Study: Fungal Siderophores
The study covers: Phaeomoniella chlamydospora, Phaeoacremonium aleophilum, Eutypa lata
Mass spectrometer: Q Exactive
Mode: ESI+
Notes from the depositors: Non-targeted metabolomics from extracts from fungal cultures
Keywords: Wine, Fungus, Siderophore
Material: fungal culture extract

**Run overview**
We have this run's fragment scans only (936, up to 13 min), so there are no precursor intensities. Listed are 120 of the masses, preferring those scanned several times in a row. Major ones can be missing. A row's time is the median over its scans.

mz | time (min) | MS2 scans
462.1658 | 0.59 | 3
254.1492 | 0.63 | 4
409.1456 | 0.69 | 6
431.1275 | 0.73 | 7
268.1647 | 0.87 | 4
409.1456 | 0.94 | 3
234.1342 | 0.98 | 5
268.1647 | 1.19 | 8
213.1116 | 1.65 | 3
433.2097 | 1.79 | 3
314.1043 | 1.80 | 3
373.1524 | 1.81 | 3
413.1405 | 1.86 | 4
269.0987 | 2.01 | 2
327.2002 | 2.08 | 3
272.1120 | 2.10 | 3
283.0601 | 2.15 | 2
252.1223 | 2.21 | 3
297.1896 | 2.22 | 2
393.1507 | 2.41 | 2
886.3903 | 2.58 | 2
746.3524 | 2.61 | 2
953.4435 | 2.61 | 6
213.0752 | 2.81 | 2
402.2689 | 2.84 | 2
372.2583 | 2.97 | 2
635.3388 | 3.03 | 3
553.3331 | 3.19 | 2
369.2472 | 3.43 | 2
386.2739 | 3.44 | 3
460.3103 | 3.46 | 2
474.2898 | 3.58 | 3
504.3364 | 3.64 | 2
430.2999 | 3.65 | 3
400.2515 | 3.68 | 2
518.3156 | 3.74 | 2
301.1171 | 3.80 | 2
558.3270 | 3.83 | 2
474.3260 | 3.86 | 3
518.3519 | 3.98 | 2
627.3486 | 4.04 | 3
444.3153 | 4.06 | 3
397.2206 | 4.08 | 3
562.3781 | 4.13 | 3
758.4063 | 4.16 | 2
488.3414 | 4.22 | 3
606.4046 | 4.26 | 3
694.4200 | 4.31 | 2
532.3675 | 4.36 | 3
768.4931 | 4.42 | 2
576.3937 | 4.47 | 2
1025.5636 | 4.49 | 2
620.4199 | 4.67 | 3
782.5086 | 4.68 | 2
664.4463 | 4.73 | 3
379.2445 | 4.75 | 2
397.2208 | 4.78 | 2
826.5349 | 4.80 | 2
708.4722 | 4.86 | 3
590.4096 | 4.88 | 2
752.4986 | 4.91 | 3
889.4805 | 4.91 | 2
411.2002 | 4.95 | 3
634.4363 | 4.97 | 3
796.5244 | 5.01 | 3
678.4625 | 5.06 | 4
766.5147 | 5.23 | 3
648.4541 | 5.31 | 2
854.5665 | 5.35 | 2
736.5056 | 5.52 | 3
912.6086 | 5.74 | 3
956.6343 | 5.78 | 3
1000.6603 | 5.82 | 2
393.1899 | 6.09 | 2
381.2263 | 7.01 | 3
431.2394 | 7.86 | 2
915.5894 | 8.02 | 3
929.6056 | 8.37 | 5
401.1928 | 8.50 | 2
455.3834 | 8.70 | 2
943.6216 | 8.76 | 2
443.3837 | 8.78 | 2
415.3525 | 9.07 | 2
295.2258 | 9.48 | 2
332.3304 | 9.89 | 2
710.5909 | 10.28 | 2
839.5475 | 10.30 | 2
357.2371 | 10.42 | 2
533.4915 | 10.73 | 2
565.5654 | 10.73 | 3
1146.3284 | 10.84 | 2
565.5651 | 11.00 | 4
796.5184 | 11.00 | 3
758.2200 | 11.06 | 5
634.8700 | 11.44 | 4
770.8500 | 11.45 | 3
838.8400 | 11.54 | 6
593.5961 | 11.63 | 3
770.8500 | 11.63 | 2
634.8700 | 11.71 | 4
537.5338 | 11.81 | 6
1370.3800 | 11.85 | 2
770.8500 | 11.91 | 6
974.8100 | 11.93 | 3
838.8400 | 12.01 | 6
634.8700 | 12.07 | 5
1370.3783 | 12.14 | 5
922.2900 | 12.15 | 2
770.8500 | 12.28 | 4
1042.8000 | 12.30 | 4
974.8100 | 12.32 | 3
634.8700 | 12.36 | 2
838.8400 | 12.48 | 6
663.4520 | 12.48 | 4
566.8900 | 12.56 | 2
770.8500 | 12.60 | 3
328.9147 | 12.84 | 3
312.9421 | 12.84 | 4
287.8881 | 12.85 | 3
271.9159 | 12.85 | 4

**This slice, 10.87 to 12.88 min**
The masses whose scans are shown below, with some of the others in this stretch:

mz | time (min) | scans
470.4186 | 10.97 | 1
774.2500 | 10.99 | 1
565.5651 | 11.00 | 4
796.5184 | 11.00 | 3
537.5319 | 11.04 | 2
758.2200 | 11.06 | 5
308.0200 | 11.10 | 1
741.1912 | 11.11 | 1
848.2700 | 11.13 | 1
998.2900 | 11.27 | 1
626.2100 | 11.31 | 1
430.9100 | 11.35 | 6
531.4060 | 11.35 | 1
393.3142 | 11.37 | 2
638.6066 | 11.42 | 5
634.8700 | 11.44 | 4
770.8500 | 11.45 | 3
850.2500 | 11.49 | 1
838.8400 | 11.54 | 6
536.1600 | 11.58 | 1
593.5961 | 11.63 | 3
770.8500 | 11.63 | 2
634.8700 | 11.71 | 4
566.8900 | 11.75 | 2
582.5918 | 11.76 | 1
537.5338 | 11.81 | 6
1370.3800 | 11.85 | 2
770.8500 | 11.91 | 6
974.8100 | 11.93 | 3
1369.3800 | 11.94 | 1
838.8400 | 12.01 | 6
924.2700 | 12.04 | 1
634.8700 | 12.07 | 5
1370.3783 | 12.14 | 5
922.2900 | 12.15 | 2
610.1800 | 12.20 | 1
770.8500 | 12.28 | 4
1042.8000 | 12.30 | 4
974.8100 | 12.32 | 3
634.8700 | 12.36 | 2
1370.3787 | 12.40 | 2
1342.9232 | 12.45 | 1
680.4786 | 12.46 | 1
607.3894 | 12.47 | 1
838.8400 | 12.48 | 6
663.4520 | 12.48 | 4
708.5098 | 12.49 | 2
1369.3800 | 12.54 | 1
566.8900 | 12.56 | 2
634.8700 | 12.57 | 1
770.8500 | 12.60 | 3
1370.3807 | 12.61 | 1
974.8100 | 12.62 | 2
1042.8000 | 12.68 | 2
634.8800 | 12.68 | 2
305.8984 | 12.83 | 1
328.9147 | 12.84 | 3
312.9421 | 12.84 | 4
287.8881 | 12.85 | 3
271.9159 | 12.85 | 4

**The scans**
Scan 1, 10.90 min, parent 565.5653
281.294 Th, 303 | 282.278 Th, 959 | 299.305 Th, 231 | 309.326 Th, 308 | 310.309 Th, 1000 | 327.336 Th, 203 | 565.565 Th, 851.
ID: [M+H]+ of C36H72N2O2; probably N-[2-(hexadecanoylamino)ethyl]octadecanamide, CCCCCCCCCCCCCCCCCC(=O)NCCNC(=O)CCCCCCCCCCCCCCC or a near isomer.
Fragment ions: m/z 281.294 C18H37N2+ | m/z 282.278 C18H36NO+ | m/z 299.305 C18H39N2O+ | m/z 309.326 C20H41N2+ | m/z 310.309 C20H40NO+ | m/z 327.336 C20H43N2O+ | m/z 565.565 C36H73N2O2+ precursor

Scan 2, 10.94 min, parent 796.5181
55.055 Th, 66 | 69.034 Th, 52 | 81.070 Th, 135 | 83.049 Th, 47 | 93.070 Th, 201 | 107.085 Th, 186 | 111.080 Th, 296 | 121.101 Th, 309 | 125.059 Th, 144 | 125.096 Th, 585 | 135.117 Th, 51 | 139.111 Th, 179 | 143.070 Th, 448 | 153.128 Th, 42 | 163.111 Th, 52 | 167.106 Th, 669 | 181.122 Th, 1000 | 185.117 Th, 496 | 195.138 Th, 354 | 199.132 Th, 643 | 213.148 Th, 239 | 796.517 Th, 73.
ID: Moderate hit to Trinactin, CCC1CC2CCC(O2)C(C)C(=O)OC(CC)CC2CCC(O2)C(C)C(=O)OC(CC)CC2CCC(O2)C(C)C(=O)OC(C)CC2CCC(O2)C(C)C(=O)O1; C43H70O12 as [M+NH4]+. The formula is firmer than the structure. Belongs to Phenylpropanoids and polyketides / Macrolides and analogues.
Fragment ions: m/z 55.055 C4H7+ | m/z 69.034 C4H5O+ | m/z 81.070 C6H9+ | m/z 83.049 C5H7O+ | m/z 93.070 C7H9+ | m/z 107.085 C8H11+ | m/z 111.080 C7H11O+ | m/z 121.101 C9H13+ | m/z 125.059 C7H9O2+ | m/z 125.096 C8H13O+ | m/z 135.117 C10H15+ | m/z 139.111 C9H15O+ | m/z 143.070 C7H11O3+ | m/z 153.128 C10H17O+ | m/z 163.111 C11H15O+ | m/z 167.106 C10H15O2+ | m/z 181.122 C11H17O2+ | m/z 185.117 C10H17O3+ | m/z 199.132 C11H19O3+ | m/z 796.517 C43H74NO12+ precursor

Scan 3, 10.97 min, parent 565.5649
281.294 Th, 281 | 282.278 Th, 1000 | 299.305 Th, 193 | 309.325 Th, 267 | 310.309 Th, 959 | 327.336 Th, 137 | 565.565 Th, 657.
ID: [M+H]+ of C36H72N2O2; probably N-[2-(hexadecanoylamino)ethyl]octadecanamide, CCCCCCCCCCCCCCCCCC(=O)NCCNC(=O)CCCCCCCCCCCCCCC or a near isomer. Class: Fatty Acyls.
Fragment ions: m/z 281.294 C18H37N2+ | m/z 282.278 C18H36NO+ | m/z 299.305 C18H39N2O+ | m/z 309.325 C20H41N2+ | m/z 310.309 C20H40NO+ | m/z 327.336 C20H43N2O+ | m/z 565.565 C36H73N2O2+ precursor

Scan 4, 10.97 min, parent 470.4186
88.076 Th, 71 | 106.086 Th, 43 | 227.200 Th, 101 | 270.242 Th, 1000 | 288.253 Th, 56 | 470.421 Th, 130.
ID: The ion is C28H56NO4+.
Fragment ions: m/z 88.076 C4H10NO+ | m/z 106.086 C4H12NO2+ | m/z 227.200 C14H27O2+ | m/z 270.242 C16H32NO2+ | m/z 288.253 C16H34NO3+ | m/z 470.421 C28H56NO4+ precursor

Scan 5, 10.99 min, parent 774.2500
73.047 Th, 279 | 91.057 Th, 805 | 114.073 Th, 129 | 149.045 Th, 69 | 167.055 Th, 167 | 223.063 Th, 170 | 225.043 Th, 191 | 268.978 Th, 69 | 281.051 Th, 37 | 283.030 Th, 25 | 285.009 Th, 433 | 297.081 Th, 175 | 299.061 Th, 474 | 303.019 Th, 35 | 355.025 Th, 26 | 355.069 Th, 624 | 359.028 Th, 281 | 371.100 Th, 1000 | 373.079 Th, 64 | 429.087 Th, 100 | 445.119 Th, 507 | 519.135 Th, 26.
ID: Reads as siloxane background ion.

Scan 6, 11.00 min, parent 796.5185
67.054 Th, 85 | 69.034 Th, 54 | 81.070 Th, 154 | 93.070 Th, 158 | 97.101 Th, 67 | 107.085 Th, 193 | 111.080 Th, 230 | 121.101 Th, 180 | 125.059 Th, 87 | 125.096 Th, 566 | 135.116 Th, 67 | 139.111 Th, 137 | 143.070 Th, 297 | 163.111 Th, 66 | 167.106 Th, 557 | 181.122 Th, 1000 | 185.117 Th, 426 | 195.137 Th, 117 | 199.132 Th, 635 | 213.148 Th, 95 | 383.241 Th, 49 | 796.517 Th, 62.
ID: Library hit: Trinactin; C43H70O12; [M+NH4]+; CCC1CC2CCC(O2)C(C)C(=O)OC(CC)CC2CCC(O2)C(C)C(=O)OC(CC)CC2CCC(O2)C(C)C(=O)OC(C)CC2CCC(O2)C(C)C(=O)O1. A positional isomer or stereoisomer could give the same spectrum. Compound class: Phenylpropanoids and polyketides / Macrolides and analogues.
Fragment ions: m/z 67.054 C5H7+ | m/z 69.034 C4H5O+ | m/z 81.070 C6H9+ | m/z 93.070 C7H9+ | m/z 97.101 C7H13+ | m/z 107.085 C8H11+ | m/z 111.080 C7H11O+ | m/z 121.101 C9H13+ | m/z 125.059 C7H9O2+ | m/z 125.096 C8H13O+ | m/z 135.116 C10H15+ | m/z 139.111 C9H15O+ | m/z 143.070 C7H11O3+ | m/z 163.111 C11H15O+ | m/z 167.106 C10H15O2+ | m/z 181.122 C11H17O2+ | m/z 185.117 C10H17O3+ | m/z 199.132 C11H19O3+ | m/z 383.241 C21H35O6+ | m/z 796.517 C43H74NO12+ precursor

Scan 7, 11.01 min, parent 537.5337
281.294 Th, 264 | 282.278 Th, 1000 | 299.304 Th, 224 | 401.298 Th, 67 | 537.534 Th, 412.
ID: [M+H]+ of C34H68N2O2; probably N-[2-(hexadecanoylamino)ethyl]hexadecanamide, CCCCCCCCCCCCCCCC(=O)NCCNC(=O)CCCCCCCCCCCCCCC or a near isomer. Class: Fatty Acyls.
Fragment ions: m/z 281.294 C18H37N2+ | m/z 282.278 C18H36NO+ | m/z 299.304 C18H39N2O+ | m/z 537.534 C34H69N2O2+ precursor

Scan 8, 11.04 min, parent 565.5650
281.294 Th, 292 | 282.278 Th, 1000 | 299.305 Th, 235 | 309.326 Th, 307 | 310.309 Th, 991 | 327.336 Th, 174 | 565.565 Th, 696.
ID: [M+H]+ of C36H72N2O2; probably N-[2-(hexadecanoylamino)ethyl]octadecanamide, CCCCCCCCCCCCCCCCCC(=O)NCCNC(=O)CCCCCCCCCCCCCCC or a near isomer. Class: Fatty Acyls.
Fragment ions: m/z 281.294 C18H37N2+ | m/z 282.278 C18H36NO+ | m/z 299.305 C18H39N2O+ | m/z 309.326 C20H41N2+ | m/z 310.309 C20H40NO+ | m/z 327.336 C20H43N2O+ | m/z 565.565 C36H73N2O2+ precursor

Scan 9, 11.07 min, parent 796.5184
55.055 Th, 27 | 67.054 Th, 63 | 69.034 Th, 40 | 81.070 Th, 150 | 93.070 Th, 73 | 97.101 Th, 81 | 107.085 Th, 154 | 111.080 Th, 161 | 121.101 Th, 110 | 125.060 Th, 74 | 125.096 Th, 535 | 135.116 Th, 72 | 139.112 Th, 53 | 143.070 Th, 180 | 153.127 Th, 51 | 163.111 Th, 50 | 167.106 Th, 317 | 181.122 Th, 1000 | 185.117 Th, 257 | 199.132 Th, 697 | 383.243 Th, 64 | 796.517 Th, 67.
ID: Neutral formula C43H70O12 ([M+NH4]+); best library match Trinactin, SMILES CCC1CC2CCC(O2)C(C)C(=O)OC(CC)CC2CCC(O2)C(C)C(=O)OC(CC)CC2CCC(O2)C(C)C(=O)OC(C)CC2CCC(O2)C(C)C(=O)O1. Compound class: Phenylpropanoids and polyketides / Macrolides and analogues.
Fragment ions: m/z 55.055 C4H7+ | m/z 67.054 C5H7+ | m/z 69.034 C4H5O+ | m/z 81.070 C6H9+ | m/z 93.070 C7H9+ | m/z 97.101 C7H13+ | m/z 107.085 C8H11+ | m/z 111.080 C7H11O+ | m/z 121.101 C9H13+ | m/z 125.060 C7H9O2+ | m/z 125.096 C8H13O+ | m/z 135.116 C10H15+ | m/z 139.112 C9H15O+ | m/z 143.070 C7H11O3+ | m/z 153.127 C10H17O+ | m/z 163.111 C11H15O+ | m/z 167.106 C10H15O2+ | m/z 181.122 C11H17O2+ | m/z 185.117 C10H17O3+ | m/z 199.132 C11H19O3+ | m/z 383.243 C21H35O6+ | m/z 796.517 C43H74NO12+ precursor

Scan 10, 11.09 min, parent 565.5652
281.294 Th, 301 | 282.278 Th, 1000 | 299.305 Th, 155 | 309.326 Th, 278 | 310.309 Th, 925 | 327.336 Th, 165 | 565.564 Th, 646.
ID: [M+H]+ of C36H72N2O2; probably N-[2-(hexadecanoylamino)ethyl]octadecanamide, CCCCCCCCCCCCCCCCCC(=O)NCCNC(=O)CCCCCCCCCCCCCCC or a near isomer. Class: Fatty Acyls.
Fragment ions: m/z 281.294 C18H37N2+ | m/z 282.278 C18H36NO+ | m/z 299.305 C18H39N2O+ | m/z 309.326 C20H41N2+ | m/z 310.309 C20H40NO+ | m/z 327.336 C20H43N2O+ | m/z 565.564 C36H73N2O2+ precursor

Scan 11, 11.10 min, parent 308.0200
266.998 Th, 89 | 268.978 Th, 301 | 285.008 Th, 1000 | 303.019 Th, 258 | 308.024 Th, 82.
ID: Reads as siloxane background ion.

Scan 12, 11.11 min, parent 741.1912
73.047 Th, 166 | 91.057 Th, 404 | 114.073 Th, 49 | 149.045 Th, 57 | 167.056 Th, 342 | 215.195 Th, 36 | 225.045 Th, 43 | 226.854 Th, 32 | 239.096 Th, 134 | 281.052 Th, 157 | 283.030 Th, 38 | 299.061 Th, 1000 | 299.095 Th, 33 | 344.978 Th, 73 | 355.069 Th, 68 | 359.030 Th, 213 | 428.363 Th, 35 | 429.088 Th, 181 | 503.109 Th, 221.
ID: Low-mass fragments fit 167.056 C6H7N4O2+, 149.045 C6H5N4O+. No formula scored well. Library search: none.

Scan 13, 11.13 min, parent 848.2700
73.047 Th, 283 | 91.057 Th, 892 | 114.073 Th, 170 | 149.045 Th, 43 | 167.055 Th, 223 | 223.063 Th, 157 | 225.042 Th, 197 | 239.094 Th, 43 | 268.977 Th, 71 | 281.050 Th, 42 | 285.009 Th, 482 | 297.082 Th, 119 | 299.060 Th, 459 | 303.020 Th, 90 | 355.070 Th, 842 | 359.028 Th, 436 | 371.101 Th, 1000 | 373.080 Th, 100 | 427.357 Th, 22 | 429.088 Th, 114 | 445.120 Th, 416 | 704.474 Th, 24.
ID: Reads as siloxane background ion.

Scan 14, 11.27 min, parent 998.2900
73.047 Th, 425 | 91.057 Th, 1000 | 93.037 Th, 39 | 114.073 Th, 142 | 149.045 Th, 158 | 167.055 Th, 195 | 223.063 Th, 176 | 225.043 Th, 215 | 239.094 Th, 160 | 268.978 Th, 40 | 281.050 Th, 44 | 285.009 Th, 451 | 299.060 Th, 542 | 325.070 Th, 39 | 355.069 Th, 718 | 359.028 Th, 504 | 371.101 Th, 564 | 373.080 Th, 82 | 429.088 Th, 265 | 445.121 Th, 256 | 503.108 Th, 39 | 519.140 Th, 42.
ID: Reads as siloxane background ion.

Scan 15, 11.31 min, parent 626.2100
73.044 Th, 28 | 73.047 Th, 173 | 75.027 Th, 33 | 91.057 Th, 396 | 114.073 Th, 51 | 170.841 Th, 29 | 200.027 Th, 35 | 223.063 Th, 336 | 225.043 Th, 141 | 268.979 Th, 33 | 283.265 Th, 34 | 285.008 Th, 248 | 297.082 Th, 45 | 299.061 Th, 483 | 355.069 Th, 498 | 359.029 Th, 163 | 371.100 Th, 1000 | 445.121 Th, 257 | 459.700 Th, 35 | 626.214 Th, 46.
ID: Reads as siloxane background ion.

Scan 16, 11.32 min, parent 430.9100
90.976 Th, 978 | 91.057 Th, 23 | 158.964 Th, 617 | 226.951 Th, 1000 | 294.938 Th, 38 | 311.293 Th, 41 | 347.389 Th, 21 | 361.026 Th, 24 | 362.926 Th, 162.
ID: Reads as salt cluster ion.

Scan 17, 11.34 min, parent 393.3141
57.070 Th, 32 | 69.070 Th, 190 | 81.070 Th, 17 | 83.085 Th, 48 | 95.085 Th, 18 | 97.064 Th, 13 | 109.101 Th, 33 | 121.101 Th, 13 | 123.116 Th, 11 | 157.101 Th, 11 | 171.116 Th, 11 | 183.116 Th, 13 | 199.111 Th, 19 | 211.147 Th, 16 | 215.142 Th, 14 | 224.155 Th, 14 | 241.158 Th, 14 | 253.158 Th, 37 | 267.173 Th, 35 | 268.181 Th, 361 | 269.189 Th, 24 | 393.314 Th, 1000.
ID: The ion is C28H41O+.
Fragment ions: m/z 57.070 C4H9+ | m/z 69.070 C5H9+ | m/z 81.070 C6H9+ | m/z 83.085 C6H11+ | m/z 95.085 C7H11+ | m/z 109.101 C8H13+ | m/z 199.111 C14H15O+ | m/z 211.147 C16H19+ | m/z 241.158 C17H21O+ | m/z 253.158 C18H21O+ | m/z 267.173 C19H23O+ | m/z 268.181 C19H24O+• | m/z 269.189 C19H25O+ | m/z 393.314 C28H41O+ precursor

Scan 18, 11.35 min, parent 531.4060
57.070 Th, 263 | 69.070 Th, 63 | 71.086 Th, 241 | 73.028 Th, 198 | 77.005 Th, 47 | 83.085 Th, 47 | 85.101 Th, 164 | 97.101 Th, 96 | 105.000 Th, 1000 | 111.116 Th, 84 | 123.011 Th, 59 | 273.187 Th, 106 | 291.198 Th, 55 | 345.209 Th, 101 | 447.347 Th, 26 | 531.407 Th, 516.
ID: [M+H]+ of C30H58O5S; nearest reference C(CCCCCCCCC)CCOC(=O)CCSCCC(=O)OCCCCCCC(O)CCCCC, or a close isomer. The spectrum does not place double bonds or branches. Belongs to Carboxylic acids and derivatives.
Fragment ions: m/z 71.086 C5H11+ | m/z 73.028 C3H5O2+ | m/z 77.005 C2H5OS+ | m/z 83.085 C6H11+ | m/z 85.101 C6H13+ | m/z 97.101 C7H13+ | m/z 105.000 C3H5O2S+ | m/z 111.116 C8H15+ | m/z 123.011 C3H7O3S+ | m/z 273.187 C15H29O2S+ | m/z 291.198 C15H31O3S+ | m/z 345.209 C18H33O4S+ | m/z 531.407 C30H59O5S+ precursor

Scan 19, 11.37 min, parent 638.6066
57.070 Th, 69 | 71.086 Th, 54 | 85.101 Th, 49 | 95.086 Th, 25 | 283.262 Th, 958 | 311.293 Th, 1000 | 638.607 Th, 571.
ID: The ion is C40H80NO4+.
Fragment ions: m/z 57.070 C4H9+ | m/z 71.086 C5H11+ | m/z 85.101 C6H13+ | m/z 283.262 C18H35O2+ | m/z 311.293 C20H39O2+ | m/z 638.607 C40H80NO4+ precursor

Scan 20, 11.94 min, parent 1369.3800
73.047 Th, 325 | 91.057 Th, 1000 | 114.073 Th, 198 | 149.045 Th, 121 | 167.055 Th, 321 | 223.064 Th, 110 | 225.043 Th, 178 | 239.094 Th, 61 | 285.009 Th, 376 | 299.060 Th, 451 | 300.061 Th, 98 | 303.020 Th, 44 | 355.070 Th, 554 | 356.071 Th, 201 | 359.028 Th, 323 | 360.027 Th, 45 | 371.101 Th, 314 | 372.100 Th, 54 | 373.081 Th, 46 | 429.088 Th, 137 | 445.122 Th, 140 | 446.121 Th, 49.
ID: Reads as siloxane background ion.

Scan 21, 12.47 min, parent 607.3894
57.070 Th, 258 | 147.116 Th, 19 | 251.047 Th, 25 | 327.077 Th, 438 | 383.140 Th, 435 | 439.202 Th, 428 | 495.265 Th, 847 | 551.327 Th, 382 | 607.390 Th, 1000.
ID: Ion C38H56O4P+, likely [M+H]+ of C38H55O4P; structure open. Class: Organic phosphoric acids and derivatives.
Candidates for C38H55O4P [M+H]+, with the chance of each: 0.15 CC(C)(C)c1ccc(OP(=O)(Oc2ccc(C(C)(C)C)cc2C(C)(C)C)Oc2ccc(C(C)(C)C)cc2C(C)(C)C)cc1 (in silico) | 0.14 (2-tert-butylphenyl) bis(2,4-ditert-butylphenyl) phosphate, CC(C)(C)c1ccc(OP(=O)(Oc2ccccc2C(C)(C)C)Oc2ccc(C(C)(C)C)cc2C(C)(C)C)c(C(C)(C)C)c1 | 0.71 other
Fragment ions: m/z 57.070 C4H9+ | m/z 327.077 C18H16O4P+ | m/z 383.140 C22H24O4P+ | m/z 439.202 C26H32O4P+ | m/z 495.265 C30H40O4P+ | m/z 551.327 C34H48O4P+ | m/z 607.390 C38H56O4P+ precursor

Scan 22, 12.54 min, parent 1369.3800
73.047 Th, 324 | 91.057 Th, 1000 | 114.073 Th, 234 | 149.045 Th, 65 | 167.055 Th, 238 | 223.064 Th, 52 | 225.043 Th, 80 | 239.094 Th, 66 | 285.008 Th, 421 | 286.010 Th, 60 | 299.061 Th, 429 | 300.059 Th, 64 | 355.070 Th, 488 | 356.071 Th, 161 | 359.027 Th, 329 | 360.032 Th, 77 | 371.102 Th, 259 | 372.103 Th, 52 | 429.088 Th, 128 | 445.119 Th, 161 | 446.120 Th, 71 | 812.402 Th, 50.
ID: Reads as siloxane background ion.

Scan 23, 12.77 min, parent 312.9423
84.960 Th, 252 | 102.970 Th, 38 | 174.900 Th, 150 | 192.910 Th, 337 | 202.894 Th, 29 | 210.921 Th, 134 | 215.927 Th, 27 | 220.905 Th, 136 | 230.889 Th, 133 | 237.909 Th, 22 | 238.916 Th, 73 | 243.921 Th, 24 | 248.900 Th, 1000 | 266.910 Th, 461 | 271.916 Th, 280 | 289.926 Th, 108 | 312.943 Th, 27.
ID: Reads as inorganic or metal-containing ion.

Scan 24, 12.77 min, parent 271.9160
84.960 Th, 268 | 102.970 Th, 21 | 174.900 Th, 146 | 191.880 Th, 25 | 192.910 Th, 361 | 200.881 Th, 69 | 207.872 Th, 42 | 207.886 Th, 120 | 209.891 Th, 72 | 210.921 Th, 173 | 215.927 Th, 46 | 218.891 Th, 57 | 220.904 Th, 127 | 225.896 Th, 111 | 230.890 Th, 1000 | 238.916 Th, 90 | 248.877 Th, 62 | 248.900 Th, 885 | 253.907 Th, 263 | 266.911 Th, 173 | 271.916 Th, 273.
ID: Reads as inorganic or metal-containing ion.

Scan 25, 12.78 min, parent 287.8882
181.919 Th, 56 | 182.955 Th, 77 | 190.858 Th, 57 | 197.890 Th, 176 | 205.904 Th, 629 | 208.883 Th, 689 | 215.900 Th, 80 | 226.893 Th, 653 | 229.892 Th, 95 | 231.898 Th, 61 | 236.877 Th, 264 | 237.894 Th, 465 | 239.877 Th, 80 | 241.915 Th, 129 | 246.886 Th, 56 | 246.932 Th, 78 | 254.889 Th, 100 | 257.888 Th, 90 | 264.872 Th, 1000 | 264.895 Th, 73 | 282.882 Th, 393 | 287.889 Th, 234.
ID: Reads as inorganic or metal-containing ion.

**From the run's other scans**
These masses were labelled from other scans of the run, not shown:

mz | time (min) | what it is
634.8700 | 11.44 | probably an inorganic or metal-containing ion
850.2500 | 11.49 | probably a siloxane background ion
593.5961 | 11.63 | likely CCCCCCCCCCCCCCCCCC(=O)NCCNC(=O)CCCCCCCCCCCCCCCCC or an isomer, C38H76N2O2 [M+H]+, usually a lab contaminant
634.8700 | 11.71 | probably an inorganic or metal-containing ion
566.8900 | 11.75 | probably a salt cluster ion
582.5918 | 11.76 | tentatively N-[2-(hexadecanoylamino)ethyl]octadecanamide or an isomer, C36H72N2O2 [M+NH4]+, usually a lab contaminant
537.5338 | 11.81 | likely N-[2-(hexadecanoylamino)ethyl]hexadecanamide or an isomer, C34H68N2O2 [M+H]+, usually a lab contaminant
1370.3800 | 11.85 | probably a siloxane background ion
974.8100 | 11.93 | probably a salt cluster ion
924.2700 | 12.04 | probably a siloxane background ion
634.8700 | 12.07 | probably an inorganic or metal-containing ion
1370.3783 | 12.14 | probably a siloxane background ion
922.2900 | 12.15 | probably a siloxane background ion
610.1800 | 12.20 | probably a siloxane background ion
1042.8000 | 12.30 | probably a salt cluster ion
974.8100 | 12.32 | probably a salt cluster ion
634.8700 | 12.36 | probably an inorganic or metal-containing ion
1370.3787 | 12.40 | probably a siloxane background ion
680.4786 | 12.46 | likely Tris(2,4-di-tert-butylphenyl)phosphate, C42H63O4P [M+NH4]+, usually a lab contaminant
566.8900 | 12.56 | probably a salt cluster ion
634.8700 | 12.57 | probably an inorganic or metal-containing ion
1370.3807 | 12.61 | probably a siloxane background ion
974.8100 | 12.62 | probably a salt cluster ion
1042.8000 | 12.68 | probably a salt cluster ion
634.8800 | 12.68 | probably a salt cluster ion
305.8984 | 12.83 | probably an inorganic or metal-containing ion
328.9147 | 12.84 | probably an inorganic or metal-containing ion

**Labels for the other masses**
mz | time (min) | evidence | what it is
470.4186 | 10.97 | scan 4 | C28H56NO4+
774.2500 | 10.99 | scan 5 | probably a siloxane background ion
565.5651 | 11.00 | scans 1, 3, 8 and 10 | likely N-[2-(hexadecanoylamino)ethyl]octadecanamide or an isomer, C36H72N2O2 [M+H]+, usually a lab contaminant
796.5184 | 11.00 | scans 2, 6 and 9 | putatively Trinactin, C43H70O12 [M+NH4]+
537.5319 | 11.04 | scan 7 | likely N-[2-(hexadecanoylamino)ethyl]hexadecanamide or an isomer, C34H68N2O2 [M+H]+, usually a lab contaminant
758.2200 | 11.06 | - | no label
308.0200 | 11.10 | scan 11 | probably a siloxane background ion
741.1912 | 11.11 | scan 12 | no label
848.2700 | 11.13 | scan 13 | probably a siloxane background ion
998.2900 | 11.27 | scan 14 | probably a siloxane background ion
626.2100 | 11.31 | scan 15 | probably a siloxane background ion
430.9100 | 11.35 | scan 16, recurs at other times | probably a salt cluster ion (perhaps background, or a peak's tail)
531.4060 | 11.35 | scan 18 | tentatively CCCCCCCCCCCCOC(=O)CCSCCC(=O)OCCCCCCC(O)CCCCC or an isomer, C30H58O5S [M+H]+, usually a lab contaminant
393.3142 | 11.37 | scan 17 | C28H41O+
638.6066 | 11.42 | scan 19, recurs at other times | C40H80NO4+ (perhaps background, or a peak's tail)
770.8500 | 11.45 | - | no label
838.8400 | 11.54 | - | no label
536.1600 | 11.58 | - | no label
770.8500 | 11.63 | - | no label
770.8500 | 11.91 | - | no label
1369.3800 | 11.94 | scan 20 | probably a siloxane background ion
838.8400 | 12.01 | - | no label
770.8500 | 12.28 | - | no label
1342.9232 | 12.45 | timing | probably [2M+NH4]+ of the molecule that gives 680.4786 (likely Tris(2,4-di-tert-butylphenyl)phosphate), usually a lab contaminant
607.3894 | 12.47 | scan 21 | probably C38H55O4P [M+H]+
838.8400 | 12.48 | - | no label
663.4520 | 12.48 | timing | probably [M+H]+ of the molecule that gives 680.4786 (likely Tris(2,4-di-tert-butylphenyl)phosphate), usually a lab contaminant
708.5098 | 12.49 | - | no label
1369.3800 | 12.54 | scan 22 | probably a siloxane background ion
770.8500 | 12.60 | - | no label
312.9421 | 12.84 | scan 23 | probably an inorganic or metal-containing ion
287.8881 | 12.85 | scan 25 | probably an inorganic or metal-containing ion
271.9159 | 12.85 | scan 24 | probably an inorganic or metal-containing ion

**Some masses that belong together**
- At 12.46 min, 3 masses probably come from one molecule, likely Tris(2,4-di-tert-butylphenyl)phosphate (C42H63O4P), usually a lab contaminant: 680.4786 [M+NH4]+, 663.4520 [M+H]+ and 1342.9232 [2M+NH4]+.